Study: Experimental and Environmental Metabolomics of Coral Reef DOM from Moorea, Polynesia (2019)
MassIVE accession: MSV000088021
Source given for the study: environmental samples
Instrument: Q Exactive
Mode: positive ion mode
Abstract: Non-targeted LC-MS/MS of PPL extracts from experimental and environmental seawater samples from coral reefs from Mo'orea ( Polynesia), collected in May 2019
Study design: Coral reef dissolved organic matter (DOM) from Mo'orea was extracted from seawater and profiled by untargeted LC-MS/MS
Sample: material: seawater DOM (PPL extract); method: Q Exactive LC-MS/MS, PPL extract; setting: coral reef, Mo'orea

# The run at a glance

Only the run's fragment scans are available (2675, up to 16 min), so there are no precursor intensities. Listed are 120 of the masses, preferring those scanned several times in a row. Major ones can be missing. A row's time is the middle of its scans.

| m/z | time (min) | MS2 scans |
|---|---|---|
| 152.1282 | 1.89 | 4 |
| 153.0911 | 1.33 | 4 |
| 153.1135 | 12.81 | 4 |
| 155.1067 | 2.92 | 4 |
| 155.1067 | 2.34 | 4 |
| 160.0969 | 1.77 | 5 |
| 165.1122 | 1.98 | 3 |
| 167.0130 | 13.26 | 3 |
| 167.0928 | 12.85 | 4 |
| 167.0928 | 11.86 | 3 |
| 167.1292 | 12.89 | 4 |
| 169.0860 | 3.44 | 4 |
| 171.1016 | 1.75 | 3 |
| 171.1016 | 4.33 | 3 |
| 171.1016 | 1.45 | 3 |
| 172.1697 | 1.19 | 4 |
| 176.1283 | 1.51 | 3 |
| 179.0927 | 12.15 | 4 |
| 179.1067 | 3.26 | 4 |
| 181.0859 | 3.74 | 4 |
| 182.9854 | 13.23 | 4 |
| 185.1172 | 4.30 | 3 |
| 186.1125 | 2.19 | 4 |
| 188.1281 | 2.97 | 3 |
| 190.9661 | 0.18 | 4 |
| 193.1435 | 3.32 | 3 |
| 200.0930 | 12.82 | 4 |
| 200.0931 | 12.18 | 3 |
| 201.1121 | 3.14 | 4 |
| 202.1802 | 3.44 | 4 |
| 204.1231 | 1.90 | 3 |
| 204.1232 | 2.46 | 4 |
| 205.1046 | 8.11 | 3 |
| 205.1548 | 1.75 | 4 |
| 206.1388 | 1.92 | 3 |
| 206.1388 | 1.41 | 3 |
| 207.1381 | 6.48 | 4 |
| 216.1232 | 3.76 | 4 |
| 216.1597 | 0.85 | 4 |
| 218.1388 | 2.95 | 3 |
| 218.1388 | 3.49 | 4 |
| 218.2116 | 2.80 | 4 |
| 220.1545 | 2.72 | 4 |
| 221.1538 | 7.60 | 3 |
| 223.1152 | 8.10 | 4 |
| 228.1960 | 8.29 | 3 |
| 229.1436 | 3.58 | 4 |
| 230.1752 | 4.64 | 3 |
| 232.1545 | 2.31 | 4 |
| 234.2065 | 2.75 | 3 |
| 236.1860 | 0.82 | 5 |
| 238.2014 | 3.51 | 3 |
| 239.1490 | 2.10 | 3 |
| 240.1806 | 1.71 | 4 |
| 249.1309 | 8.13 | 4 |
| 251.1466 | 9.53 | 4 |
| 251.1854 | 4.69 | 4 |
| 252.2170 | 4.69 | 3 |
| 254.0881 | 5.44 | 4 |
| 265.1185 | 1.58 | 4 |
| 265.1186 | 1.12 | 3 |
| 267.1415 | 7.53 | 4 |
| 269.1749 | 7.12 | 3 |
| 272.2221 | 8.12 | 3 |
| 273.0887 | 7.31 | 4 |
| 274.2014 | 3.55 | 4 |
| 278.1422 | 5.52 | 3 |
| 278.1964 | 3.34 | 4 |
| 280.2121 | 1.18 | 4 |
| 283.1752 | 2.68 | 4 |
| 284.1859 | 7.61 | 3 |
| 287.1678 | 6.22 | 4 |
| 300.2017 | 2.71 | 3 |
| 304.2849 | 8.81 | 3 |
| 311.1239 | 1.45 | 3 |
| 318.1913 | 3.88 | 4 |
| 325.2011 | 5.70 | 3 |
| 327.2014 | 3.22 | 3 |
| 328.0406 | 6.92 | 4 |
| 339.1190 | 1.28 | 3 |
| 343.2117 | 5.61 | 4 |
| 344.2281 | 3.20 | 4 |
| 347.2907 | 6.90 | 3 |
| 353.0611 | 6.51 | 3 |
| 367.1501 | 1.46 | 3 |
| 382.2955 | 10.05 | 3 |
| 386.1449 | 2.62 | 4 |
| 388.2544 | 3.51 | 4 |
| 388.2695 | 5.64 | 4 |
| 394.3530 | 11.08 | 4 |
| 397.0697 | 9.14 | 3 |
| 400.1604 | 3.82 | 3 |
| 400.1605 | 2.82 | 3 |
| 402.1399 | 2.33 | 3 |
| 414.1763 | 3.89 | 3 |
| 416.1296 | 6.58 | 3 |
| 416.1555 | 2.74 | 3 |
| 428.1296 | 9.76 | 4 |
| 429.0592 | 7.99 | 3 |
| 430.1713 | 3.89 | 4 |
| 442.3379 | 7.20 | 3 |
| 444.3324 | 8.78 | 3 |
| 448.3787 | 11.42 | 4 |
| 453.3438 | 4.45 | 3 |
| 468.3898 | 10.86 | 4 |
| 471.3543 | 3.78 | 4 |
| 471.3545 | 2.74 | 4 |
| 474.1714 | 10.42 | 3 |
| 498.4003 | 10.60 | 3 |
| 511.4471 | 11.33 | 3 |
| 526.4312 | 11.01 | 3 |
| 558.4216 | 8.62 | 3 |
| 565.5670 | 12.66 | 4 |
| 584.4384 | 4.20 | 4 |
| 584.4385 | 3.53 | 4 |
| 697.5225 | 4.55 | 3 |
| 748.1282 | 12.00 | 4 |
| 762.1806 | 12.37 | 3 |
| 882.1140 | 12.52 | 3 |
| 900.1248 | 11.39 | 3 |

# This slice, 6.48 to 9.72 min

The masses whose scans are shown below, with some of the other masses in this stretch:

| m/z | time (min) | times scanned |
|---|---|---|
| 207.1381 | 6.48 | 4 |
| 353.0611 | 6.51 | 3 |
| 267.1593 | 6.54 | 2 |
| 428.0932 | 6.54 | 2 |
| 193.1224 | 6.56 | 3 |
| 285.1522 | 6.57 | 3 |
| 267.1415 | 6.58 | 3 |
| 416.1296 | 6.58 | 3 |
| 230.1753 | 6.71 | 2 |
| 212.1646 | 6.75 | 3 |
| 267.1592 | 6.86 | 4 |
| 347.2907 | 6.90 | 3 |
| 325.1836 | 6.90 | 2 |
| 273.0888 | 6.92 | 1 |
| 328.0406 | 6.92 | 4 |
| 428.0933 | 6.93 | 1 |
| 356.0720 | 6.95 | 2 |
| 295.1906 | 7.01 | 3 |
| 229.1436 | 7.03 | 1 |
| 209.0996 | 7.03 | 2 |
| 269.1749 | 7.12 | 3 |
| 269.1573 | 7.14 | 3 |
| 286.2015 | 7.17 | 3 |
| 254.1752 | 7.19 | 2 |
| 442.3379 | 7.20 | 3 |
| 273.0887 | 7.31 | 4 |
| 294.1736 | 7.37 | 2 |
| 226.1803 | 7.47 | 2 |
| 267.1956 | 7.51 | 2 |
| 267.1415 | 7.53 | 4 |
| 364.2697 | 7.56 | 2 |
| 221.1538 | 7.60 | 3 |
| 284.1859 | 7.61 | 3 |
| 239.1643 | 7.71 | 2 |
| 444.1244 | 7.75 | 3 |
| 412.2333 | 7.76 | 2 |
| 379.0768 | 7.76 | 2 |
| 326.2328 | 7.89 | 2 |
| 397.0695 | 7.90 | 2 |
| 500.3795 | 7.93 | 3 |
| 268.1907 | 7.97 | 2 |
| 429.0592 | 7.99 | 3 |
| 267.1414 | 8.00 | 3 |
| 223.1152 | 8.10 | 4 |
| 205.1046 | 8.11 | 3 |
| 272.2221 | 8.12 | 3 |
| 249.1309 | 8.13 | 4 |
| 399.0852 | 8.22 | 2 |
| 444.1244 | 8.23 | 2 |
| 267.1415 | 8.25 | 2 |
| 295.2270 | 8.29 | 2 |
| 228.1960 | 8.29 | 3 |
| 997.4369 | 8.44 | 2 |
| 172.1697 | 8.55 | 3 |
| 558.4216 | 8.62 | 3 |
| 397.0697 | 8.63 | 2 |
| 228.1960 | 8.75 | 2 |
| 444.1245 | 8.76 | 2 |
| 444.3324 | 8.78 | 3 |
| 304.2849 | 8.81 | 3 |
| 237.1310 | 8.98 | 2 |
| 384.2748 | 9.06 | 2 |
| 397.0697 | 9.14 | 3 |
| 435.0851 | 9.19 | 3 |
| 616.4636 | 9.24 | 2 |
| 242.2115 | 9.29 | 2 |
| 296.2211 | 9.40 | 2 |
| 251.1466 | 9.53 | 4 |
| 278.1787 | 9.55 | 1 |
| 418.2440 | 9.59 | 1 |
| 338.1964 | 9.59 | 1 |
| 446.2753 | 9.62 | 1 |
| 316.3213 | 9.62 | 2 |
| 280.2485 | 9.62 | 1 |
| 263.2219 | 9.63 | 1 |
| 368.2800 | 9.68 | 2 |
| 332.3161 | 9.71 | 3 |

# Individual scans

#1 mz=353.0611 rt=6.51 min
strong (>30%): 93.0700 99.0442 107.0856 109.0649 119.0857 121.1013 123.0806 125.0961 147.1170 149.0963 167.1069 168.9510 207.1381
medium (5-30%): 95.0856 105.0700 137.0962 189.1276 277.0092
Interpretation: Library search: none. Formula: undetermined. Low-mass fragments fit 149.0963 C10H13O+, 147.1170 C11H15+, 137.0962 C9H13O+, 125.0961 C8H13O+, 119.0857 C9H11+, 109.0649 C7H9O+, 107.0856 C8H11+, 105.0700 C8H9+, 99.0442 C5H7O2+, 95.0856 C7H11+, 93.0700 C7H9+.

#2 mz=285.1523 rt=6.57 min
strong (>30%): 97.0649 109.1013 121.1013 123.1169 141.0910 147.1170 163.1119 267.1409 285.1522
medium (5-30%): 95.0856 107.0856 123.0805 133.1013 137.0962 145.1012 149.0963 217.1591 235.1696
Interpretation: Ion C15H25O3S+, likely [M+H]+ of C15H24O3S; structure open. A better scan would help confirm this.
Assigned peaks:
285.1522 C15H25O3S+ precursor
267.1409 C15H23O2S+
235.1696 C15H23O2+
217.1591 C15H21O+
163.1119 C11H15O+
149.0963 C10H13O+
147.1170 C11H15+
145.1012 C11H13+
141.0910 C8H13O2+
137.0962 C9H13O+
133.1013 C10H13+
123.1169 C9H15+
109.1013 C8H13+
107.0856 C8H11+
97.0649 C6H9O+
95.0856 C7H11+

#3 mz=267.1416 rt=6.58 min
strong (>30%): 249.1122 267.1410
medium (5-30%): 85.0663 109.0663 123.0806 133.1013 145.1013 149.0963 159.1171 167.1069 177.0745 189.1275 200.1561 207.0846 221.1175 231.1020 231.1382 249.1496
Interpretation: Ion formula probably C15H23O2S+. The call may need more than this one scan. Some main peaks are unassigned, so the spectrum may be mixed.

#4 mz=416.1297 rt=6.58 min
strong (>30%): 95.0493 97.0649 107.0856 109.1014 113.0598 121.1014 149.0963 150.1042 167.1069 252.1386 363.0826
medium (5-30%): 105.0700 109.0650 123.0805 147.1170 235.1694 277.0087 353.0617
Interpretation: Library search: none. Formula: undetermined. Low-mass fragments fit 167.1069 C10H15O2+, 149.0963 C10H13O+, 147.1170 C11H15+, 113.0598 C6H9O2+, 109.1014 C8H13+, 109.0650 C7H9O+, 107.0856 C8H11+, 105.0700 C8H9+, 97.0649 C6H9O+, 95.0493 C6H7O+.

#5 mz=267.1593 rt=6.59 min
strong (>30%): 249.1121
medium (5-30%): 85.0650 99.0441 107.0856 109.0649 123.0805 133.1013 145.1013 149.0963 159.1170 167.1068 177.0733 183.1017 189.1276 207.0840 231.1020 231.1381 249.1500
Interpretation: The ion is C15H23O4+.
Assigned peaks:
231.1381 C15H19O2+
189.1276 C13H17O+
183.1017 C10H15O3+
167.1068 C10H15O2+
159.1170 C12H15+
149.0963 C10H13O+
145.1013 C11H13+
133.1013 C10H13+
109.0649 C7H9O+
107.0856 C8H11+
99.0441 C5H7O2+
85.0650 C5H9O+
Chance of each structure for C15H22O4 [M+H]+:
CC1=COC2OC3(C)CCC4C(C)CCC1C24OO3: 0.19
other: 0.81

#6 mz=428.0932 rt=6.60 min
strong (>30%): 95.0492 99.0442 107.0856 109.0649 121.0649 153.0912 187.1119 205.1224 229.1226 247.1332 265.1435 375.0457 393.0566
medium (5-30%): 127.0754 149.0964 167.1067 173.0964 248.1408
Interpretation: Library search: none. Tentative formulas, best first: C19H23ClNO6S+ 0.09. Neutral losses: H2O + NH3 to 393.0566. Low-mass fragments fit 153.0912 C9H13O2+, 149.0964 C10H13O+, 127.0754 C7H11O2+, 121.0649 C8H9O+, 109.0649 C7H9O+, 107.0856 C8H11+, 99.0442 C5H7O2+, 95.0492 C6H7O+.

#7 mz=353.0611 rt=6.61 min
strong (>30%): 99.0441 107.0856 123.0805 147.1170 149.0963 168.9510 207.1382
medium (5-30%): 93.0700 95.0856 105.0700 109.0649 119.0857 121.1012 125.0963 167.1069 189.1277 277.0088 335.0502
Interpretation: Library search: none. Formula: undetermined. Neutral losses: H2O to 335.0502. Low-mass fragments fit 149.0963 C10H13O+, 147.1170 C11H15+, 125.0963 C8H13O+, 119.0857 C9H11+, 109.0649 C7H9O+, 107.0856 C8H11+, 105.0700 C8H9+, 99.0441 C5H7O2+, 95.0856 C7H11+, 93.0700 C7H9+.

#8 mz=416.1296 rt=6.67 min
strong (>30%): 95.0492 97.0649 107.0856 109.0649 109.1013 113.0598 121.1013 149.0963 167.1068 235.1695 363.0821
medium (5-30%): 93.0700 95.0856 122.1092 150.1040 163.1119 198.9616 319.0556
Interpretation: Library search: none. Tentative formulas, best first: C12H28NNaO11P+ 0.09. Low-mass fragments fit 163.1119 C11H15O+, 149.0963 C10H13O+, 113.0598 C6H9O2+, 109.1013 C8H13+, 109.0649 C7H9O+, 107.0856 C8H11+, 97.0649 C6H9O+, 95.0856 C7H11+, 95.0492 C6H7O+, 93.0700 C7H9+.

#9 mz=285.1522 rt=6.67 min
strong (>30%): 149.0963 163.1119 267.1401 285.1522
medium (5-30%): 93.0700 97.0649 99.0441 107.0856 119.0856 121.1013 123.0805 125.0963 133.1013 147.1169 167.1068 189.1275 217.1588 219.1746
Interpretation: Ion C15H25O3S+, likely [M+H]+ of C15H24O3S; structure open. A better scan would help confirm this.
Assigned peaks:
285.1522 C15H25O3S+ precursor
219.1746 C15H23O+
217.1588 C15H21O+
189.1275 C13H17O+
167.1068 C10H15O2+
163.1119 C11H15O+
149.0963 C10H13O+
147.1169 C11H15+
133.1013 C10H13+
125.0963 C8H13O+
119.0856 C9H11+
107.0856 C8H11+
99.0441 C5H7O2+
97.0649 C6H9O+
93.0700 C7H9+

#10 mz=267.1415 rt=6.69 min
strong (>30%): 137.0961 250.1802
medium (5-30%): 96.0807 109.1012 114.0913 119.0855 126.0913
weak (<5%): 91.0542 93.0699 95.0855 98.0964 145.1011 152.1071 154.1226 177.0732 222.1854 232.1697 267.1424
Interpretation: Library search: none. Formula: undetermined. Low-mass fragments fit 137.0961 C9H13O+, 126.0913 C7H12NO+, 119.0855 C9H11+, 114.0913 C6H12NO+, 109.1012 C8H13+, 96.0807 C6H10N+.

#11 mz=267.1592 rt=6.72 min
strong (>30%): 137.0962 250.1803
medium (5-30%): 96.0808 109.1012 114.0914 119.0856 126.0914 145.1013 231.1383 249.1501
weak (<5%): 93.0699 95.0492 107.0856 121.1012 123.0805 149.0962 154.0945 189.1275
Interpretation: Ion C15H23O4+, likely [M+H]+ of C15H22O4; structure open. Some main peaks are unassigned, so the spectrum may be mixed.

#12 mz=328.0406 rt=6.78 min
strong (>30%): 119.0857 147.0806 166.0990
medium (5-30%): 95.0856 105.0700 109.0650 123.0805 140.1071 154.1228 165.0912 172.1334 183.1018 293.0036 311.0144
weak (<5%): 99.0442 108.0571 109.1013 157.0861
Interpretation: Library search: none. Tentative formulas, best first: C14H15ClNO4S+ 0.39. Neutral losses: H2O + NH3 to 293.0036. Low-mass fragments fit 119.0857 C9H11+, 109.0650 C7H9O+, 105.0700 C8H9+, 95.0856 C7H11+.

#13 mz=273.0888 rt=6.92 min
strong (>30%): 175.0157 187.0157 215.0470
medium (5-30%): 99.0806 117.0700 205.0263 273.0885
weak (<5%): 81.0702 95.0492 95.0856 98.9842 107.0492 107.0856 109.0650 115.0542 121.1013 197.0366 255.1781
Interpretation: Ion formula probably C12H18O5P+.
Assigned peaks:
273.0885 C12H18O5P+ precursor
215.0470 C9H12O4P+
205.0263 C7H10O5P+
187.0157 C7H8O4P+
175.0157 C6H8O4P+
117.0700 C9H9+
99.0806 C6H11O+
98.9842 H4O4P+
95.0492 C6H7O+
81.0702 C6H9+

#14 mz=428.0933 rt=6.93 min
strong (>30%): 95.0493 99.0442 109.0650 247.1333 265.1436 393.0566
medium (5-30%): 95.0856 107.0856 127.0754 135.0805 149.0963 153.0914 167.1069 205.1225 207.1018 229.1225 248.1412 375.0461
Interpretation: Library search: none. Tentative formulas, best first: C19H23ClNO6S+ 0.09. Neutral losses: H2O + NH3 to 393.0566. Low-mass fragments fit 167.1069 C10H15O2+, 153.0914 C9H13O2+, 149.0963 C10H13O+, 135.0805 C9H11O+, 127.0754 C7H11O2+, 109.0650 C7H9O+, 107.0856 C8H11+, 99.0442 C5H7O2+, 95.0856 C7H11+, 95.0493 C6H7O+.

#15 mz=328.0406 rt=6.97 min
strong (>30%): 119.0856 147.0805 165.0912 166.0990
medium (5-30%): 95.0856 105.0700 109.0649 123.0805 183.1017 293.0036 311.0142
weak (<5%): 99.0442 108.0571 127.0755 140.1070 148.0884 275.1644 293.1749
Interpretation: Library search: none. Tentative formulas, best first: C14H15ClNO4S+ 0.38. Neutral losses: H2O + NH3 to 293.0036. Low-mass fragments fit 119.0856 C9H11+, 109.0649 C7H9O+, 105.0700 C8H9+, 95.0856 C7H11+.

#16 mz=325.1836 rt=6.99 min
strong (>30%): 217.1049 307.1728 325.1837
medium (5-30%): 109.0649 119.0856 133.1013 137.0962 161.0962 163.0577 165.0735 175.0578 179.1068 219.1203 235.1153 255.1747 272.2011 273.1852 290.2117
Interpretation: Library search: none. Tentative formulas, best first: C18H29O3S+ 0.81. If C18H29O3S+: fragment formulas: 307.1728 C18H27O2S+, 273.1852 C18H25O2+, 255.1747 C18H23O+, 235.1153 C14H19OS+, 219.1203 C14H19S+, 179.1068 C11H15O2+, 175.0578 C11H11S+, 165.0735 C10H13S+, 163.0577 C10H11S+, 161.0962 C11H13O+, 137.0962 C9H13O+, 133.1013 C10H13+, 119.0856 C9H11+, 109.0649 C7H9O+. Neutral losses: H2O to 307.1728.

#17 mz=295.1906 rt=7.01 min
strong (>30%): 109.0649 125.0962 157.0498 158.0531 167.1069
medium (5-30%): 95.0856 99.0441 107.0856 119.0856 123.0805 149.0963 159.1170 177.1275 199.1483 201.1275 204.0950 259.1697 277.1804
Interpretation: Ion C17H27O4+, likely [M+H]+ of C17H26O4; structure open.
Assigned peaks:
277.1804 C17H25O3+
259.1697 C17H23O2+
201.1275 C14H17O+
199.1483 C15H19+
177.1275 C12H17O+
167.1069 C10H15O2+
159.1170 C12H15+
157.0498 C7H9O4+
149.0963 C10H13O+
125.0962 C8H13O+
119.0856 C9H11+
109.0649 C7H9O+
107.0856 C8H11+
99.0441 C5H7O2+
95.0856 C7H11+

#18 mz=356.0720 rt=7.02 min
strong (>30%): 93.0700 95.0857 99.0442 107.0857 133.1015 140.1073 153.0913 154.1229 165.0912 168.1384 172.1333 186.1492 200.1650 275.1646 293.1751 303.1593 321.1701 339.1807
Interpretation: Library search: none. Formula: undetermined. Low-mass fragments fit 154.1229 C9H16NO+, 153.0913 C9H13O2+, 140.1073 C8H14NO+, 133.1015 C10H13+, 107.0857 C8H11+, 99.0442 C5H7O2+, 95.0857 C7H11+, 93.0700 C7H9+.

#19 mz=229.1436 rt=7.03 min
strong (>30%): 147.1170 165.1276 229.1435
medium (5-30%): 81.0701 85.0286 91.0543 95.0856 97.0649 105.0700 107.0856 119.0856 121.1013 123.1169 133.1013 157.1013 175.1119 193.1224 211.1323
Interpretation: Probably FA 12:2;O2, C12H20O4, as [M+H]+.
Assigned peaks:
229.1435 C12H21O4+ precursor
211.1323 C12H19O3+
193.1224 C12H17O2+
175.1119 C12H15O+
165.1276 C11H17O+
157.1013 C12H13+
147.1170 C11H15+
133.1013 C10H13+
123.1169 C9H15+
119.0856 C9H11+
107.0856 C8H11+
105.0700 C8H9+
97.0649 C6H9O+
95.0856 C7H11+
91.0543 C7H7+
85.0286 C4H5O2+
81.0701 C6H9+

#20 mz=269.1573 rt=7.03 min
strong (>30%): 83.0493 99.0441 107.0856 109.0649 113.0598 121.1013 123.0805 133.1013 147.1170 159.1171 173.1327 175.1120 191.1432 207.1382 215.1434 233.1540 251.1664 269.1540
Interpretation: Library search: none. Formula: undetermined. Low-mass fragments fit 147.1170 C11H15+, 133.1013 C10H13+, 113.0598 C6H9O2+, 109.0649 C7H9O+, 107.0856 C8H11+, 99.0441 C5H7O2+, 83.0493 C5H7O+.

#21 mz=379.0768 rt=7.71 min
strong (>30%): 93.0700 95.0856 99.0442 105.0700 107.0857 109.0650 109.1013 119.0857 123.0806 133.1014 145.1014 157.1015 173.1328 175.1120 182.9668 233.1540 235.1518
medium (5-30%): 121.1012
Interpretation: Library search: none. Tentative formulas, best first: C16H20BrN4O2+ 0.22; C19H20ClO4S+ 0.18. Low-mass fragments fit 173.1328 C13H17+, 157.1015 C12H13+, 145.1014 C11H13+, 133.1014 C10H13+, 119.0857 C9H11+, 109.1013 C8H13+, 109.0650 C7H9O+, 107.0857 C8H11+, 105.0700 C8H9+, 99.0442 C5H7O2+, 95.0856 C7H11+, 93.0700 C7H9+.

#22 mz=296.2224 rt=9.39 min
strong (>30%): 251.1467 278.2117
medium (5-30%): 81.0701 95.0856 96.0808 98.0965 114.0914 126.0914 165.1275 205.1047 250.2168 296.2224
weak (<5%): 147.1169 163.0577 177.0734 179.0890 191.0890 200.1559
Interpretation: The ion is C17H30NO3+. A better scan would help confirm this.
Assigned peaks:
296.2224 C17H30NO3+ precursor
278.2117 C17H28NO2+
250.2168 C16H28NO+
165.1275 C11H17O+
126.0914 C7H12NO+
114.0914 C6H12NO+
98.0965 C6H12N+
96.0808 C6H10N+
95.0856 C7H11+
81.0701 C6H9+

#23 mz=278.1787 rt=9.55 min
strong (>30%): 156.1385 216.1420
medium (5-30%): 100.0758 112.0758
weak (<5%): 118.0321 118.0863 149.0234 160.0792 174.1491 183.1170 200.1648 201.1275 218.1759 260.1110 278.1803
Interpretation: Ion C13H28NO3S+, likely [M+H]+ of C13H27NO3S; structure open.
Assigned peaks:
278.1803 C13H28NO3S+ precursor
216.1420 C11H22NOS+
156.1385 C9H18NO+
112.0758 C6H10NO+
100.0758 C5H10NO+
Chance of each structure for C13H27NO3S [M+H]+:
CCCCN(CCCC)C(=O)SCCOCCO (in silico): 0.12
other: 0.88

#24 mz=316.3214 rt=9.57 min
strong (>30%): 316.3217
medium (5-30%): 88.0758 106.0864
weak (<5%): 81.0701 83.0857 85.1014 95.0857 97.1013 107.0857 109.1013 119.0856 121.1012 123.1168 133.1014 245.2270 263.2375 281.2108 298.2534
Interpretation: The ion is C19H42NO2+.
Assigned peaks:
316.3217 C19H42NO2+ precursor
109.1013 C8H13+
97.1013 C7H13+
95.0857 C7H11+
85.1014 C6H13+
83.0857 C6H11+
81.0701 C6H9+

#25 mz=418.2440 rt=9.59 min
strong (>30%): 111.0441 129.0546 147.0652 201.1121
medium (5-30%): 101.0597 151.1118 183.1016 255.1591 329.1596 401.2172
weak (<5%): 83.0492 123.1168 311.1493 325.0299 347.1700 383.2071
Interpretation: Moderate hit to (AA-BD)2 cylic, O=C1CCCCC(=O)OCCCCOC(=O)CCCCC(=O)OCCCCO1; C20H32O8 as [M+NH4]+. The formula is firmer than the structure.
Assigned peaks:
401.2172 C20H33O8+
255.1591 C14H23O4+
201.1121 C10H17O4+
183.1016 C10H15O3+
147.0652 C6H11O4+
129.0546 C6H9O3+
111.0441 C6H7O2+
101.0597 C5H9O2+
83.0492 C5H7O+

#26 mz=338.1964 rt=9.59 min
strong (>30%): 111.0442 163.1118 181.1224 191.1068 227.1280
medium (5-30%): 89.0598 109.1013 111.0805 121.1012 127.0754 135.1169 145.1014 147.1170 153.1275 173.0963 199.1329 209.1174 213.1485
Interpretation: The ion is C18H28NO5+.
Assigned peaks:
227.1280 C12H19O4+
213.1485 C12H21O3+
209.1174 C12H17O3+
199.1329 C11H19O3+
191.1068 C12H15O2+
181.1224 C11H17O2+
173.0963 C12H13O+
163.1118 C11H15O+
153.1275 C10H17O+
147.1170 C11H15+
145.1014 C11H13+
135.1169 C10H15+
127.0754 C7H11O2+
111.0805 C7H11O+
111.0442 C6H7O2+
109.1013 C8H13+

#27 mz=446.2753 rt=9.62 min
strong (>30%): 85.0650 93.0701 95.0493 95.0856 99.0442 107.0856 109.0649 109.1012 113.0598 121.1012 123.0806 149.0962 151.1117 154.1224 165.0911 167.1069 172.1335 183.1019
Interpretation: The ion is C22H40NO8+.
Assigned peaks:
183.1019 C10H15O3+
172.1335 C9H18NO2+
167.1069 C10H15O2+
165.0911 C10H13O2+
154.1224 C9H16NO+
151.1117 C10H15O+
149.0962 C10H13O+
113.0598 C6H9O2+
109.1012 C8H13+
109.0649 C7H9O+
107.0856 C8H11+
99.0442 C5H7O2+
95.0856 C7H11+
95.0493 C6H7O+
93.0701 C7H9+
85.0650 C5H9O+

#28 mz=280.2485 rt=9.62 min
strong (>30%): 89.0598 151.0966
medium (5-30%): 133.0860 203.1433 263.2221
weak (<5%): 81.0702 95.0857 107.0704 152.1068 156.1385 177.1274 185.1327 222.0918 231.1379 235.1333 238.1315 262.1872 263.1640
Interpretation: Ion C14H34NO4+, likely [M+NH4]+ of C14H30O4; structure open. Likely class: Organooxygen compounds.
Assigned peaks:
263.2221 C14H31O4+
151.0966 C6H15O4+
107.0704 C4H11O3+
Chance of each structure for C14H30O4 [M+NH4]+:
2-[2-(2-octoxyethoxy)ethoxy]ethanol, CCCCCCCCOCCOCCOCCO: 0.43
other: 0.57

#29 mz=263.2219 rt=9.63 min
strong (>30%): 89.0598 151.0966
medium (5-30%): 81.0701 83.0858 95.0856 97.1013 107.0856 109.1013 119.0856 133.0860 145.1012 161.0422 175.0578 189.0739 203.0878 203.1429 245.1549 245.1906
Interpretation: Elutes with scan 28, and the two masses fit one molecule, C14H30O4, as [M+NH4]+ there and [M+H]+ here. Tentatively 2-[2-(2-octoxyethoxy)ethoxy]ethanol, CCCCCCCCOCCOCCOCCO or a related isomer (C14H30O4, [M+H]+).
Assigned peaks:
151.0966 C6H15O4+
119.0856 C9H11+
109.1013 C8H13+
107.0856 C8H11+
97.1013 C7H13+
95.0856 C7H11+
83.0858 C6H11+
81.0701 C6H9+
Chance of each structure for C14H30O4 [M+H]+:
2-[2-(2-octoxyethoxy)ethoxy]ethanol, CCCCCCCCOCCOCCOCCO: 0.14
other: 0.86

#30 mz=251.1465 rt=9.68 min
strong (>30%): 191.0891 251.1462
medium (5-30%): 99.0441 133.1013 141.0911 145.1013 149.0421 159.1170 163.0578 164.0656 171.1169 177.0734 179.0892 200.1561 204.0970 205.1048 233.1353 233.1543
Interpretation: Ion formula probably C15H23OS+.
Assigned peaks:
251.1462 C15H23OS+ precursor
233.1353 C15H21S+
205.1048 C13H17S+
204.0970 C13H16S+•
200.1561 C15H20+•
191.0891 C12H15S+
179.0892 C11H15S+
177.0734 C11H13S+
171.1169 C13H15+
164.0656 C10H12S+•
163.0578 C10H11S+
159.1170 C12H15+
149.0421 C9H9S+
145.1013 C11H13+
133.1013 C10H13+

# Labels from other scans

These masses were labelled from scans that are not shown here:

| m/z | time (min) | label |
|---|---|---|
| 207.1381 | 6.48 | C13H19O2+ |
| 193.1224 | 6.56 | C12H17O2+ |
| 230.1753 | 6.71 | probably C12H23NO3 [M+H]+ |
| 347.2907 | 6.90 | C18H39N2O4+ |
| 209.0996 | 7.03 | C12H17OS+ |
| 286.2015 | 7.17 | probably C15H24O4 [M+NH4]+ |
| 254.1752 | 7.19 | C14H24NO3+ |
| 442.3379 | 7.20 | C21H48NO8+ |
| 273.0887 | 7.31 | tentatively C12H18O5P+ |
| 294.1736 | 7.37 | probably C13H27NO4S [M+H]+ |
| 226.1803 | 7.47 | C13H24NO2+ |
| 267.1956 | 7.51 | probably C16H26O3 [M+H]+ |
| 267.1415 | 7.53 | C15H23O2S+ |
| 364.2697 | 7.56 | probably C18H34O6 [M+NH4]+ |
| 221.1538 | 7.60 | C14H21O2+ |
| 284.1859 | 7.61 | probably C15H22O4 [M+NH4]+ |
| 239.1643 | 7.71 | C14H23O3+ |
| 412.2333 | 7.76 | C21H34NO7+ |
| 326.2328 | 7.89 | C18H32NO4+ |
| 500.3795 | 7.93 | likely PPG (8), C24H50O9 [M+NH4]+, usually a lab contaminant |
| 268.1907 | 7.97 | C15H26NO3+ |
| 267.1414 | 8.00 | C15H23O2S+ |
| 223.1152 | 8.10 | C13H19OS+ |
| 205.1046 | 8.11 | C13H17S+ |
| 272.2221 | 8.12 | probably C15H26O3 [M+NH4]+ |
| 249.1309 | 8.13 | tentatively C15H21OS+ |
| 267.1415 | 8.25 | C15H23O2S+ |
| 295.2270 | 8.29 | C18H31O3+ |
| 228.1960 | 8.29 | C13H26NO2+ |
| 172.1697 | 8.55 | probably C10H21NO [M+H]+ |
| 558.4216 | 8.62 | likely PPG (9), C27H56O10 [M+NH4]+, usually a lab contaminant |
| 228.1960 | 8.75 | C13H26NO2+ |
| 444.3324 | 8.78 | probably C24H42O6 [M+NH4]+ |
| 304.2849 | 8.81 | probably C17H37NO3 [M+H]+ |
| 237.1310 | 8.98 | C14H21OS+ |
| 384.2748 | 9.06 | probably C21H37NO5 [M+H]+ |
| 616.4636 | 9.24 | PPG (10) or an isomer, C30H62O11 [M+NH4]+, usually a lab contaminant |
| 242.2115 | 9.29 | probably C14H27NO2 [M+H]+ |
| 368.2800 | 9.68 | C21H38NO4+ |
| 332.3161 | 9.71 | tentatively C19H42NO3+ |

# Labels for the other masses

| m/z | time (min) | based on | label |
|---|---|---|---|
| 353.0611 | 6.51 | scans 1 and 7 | unlabelled |
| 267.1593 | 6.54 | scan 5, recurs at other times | C15H23O4+ (perhaps background, or a peak's tail) |
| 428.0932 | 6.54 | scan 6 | unlabelled |
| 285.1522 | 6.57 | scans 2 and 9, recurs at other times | probably C15H24O3S [M+H]+ (perhaps background, or a peak's tail) |
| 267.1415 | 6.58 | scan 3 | tentatively C15H23O2S+ (the spectrum may be mixed) |
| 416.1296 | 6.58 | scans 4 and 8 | unlabelled |
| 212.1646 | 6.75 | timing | probably [M+H-H2O]+ of the molecule that gives 230.1753 (C12H23NO3) |
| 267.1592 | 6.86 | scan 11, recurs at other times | probably C15H22O4 [M+H]+ (the spectrum may be mixed) (perhaps background, or a peak's tail) |
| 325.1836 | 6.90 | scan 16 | unlabelled |
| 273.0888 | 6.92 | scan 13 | tentatively C12H18O5P+ |
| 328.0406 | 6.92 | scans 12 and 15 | unlabelled |
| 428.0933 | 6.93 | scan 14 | unlabelled |
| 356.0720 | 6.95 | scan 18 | unlabelled |
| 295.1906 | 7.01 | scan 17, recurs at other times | probably C17H26O4 [M+H]+ (perhaps background, or a peak's tail) |
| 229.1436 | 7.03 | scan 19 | likely FA 12:2;O2, C12H20O4 [M+H]+ |
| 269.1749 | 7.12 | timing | probably [M+H]+ of the molecule that gives 286.2015 (C15H24O4) |
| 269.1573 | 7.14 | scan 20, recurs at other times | unlabelled (perhaps background, or a peak's tail) |
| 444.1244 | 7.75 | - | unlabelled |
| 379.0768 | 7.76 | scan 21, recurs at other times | unlabelled (perhaps background, or a peak's tail) |
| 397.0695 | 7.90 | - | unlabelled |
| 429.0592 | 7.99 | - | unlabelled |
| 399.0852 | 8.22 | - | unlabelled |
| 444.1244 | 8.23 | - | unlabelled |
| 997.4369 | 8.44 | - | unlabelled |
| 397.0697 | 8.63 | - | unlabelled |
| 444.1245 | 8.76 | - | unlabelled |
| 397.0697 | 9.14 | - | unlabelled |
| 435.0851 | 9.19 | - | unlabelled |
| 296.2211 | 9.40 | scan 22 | probably C17H30NO3+ |
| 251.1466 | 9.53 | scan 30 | tentatively C15H23OS+ |
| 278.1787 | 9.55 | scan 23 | probably C13H27NO3S [M+H]+ |
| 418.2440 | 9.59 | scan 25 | tentatively (AA-BD)2 cylic or an isomer, C20H32O8 [M+NH4]+, usually a lab contaminant |
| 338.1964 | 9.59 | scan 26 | C18H28NO5+ |
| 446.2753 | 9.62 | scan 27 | C22H40NO8+ |
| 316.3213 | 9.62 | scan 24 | C19H42NO2+ |
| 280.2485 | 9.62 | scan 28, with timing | probably [M+NH4]+ of the molecule that gives 263.2219 (tentatively 2-[2-(2-octoxyethoxy)ethoxy]ethanol or an isomer), usually a lab contaminant |
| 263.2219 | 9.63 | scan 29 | tentatively 2-[2-(2-octoxyethoxy)ethoxy]ethanol or an isomer, C14H30O4 [M+H]+, usually a lab contaminant |

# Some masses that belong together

- At 6.71 min, 2 masses probably come from one molecule, C12H23NO3: 230.1753 [M+H]+ and 212.1646 [M+H-H2O]+.
- At 7.17 min, 2 masses probably come from one molecule, C15H24O4: 286.2015 [M+NH4]+ and 269.1749 [M+H]+.
- At 9.63 min, 2 masses probably come from one molecule, tentatively 2-[2-(2-octoxyethoxy)ethoxy]ethanol or an isomer (C14H30O4), usually a lab contaminant: 263.2219 [M+H]+ and 280.2485 [M+NH4]+.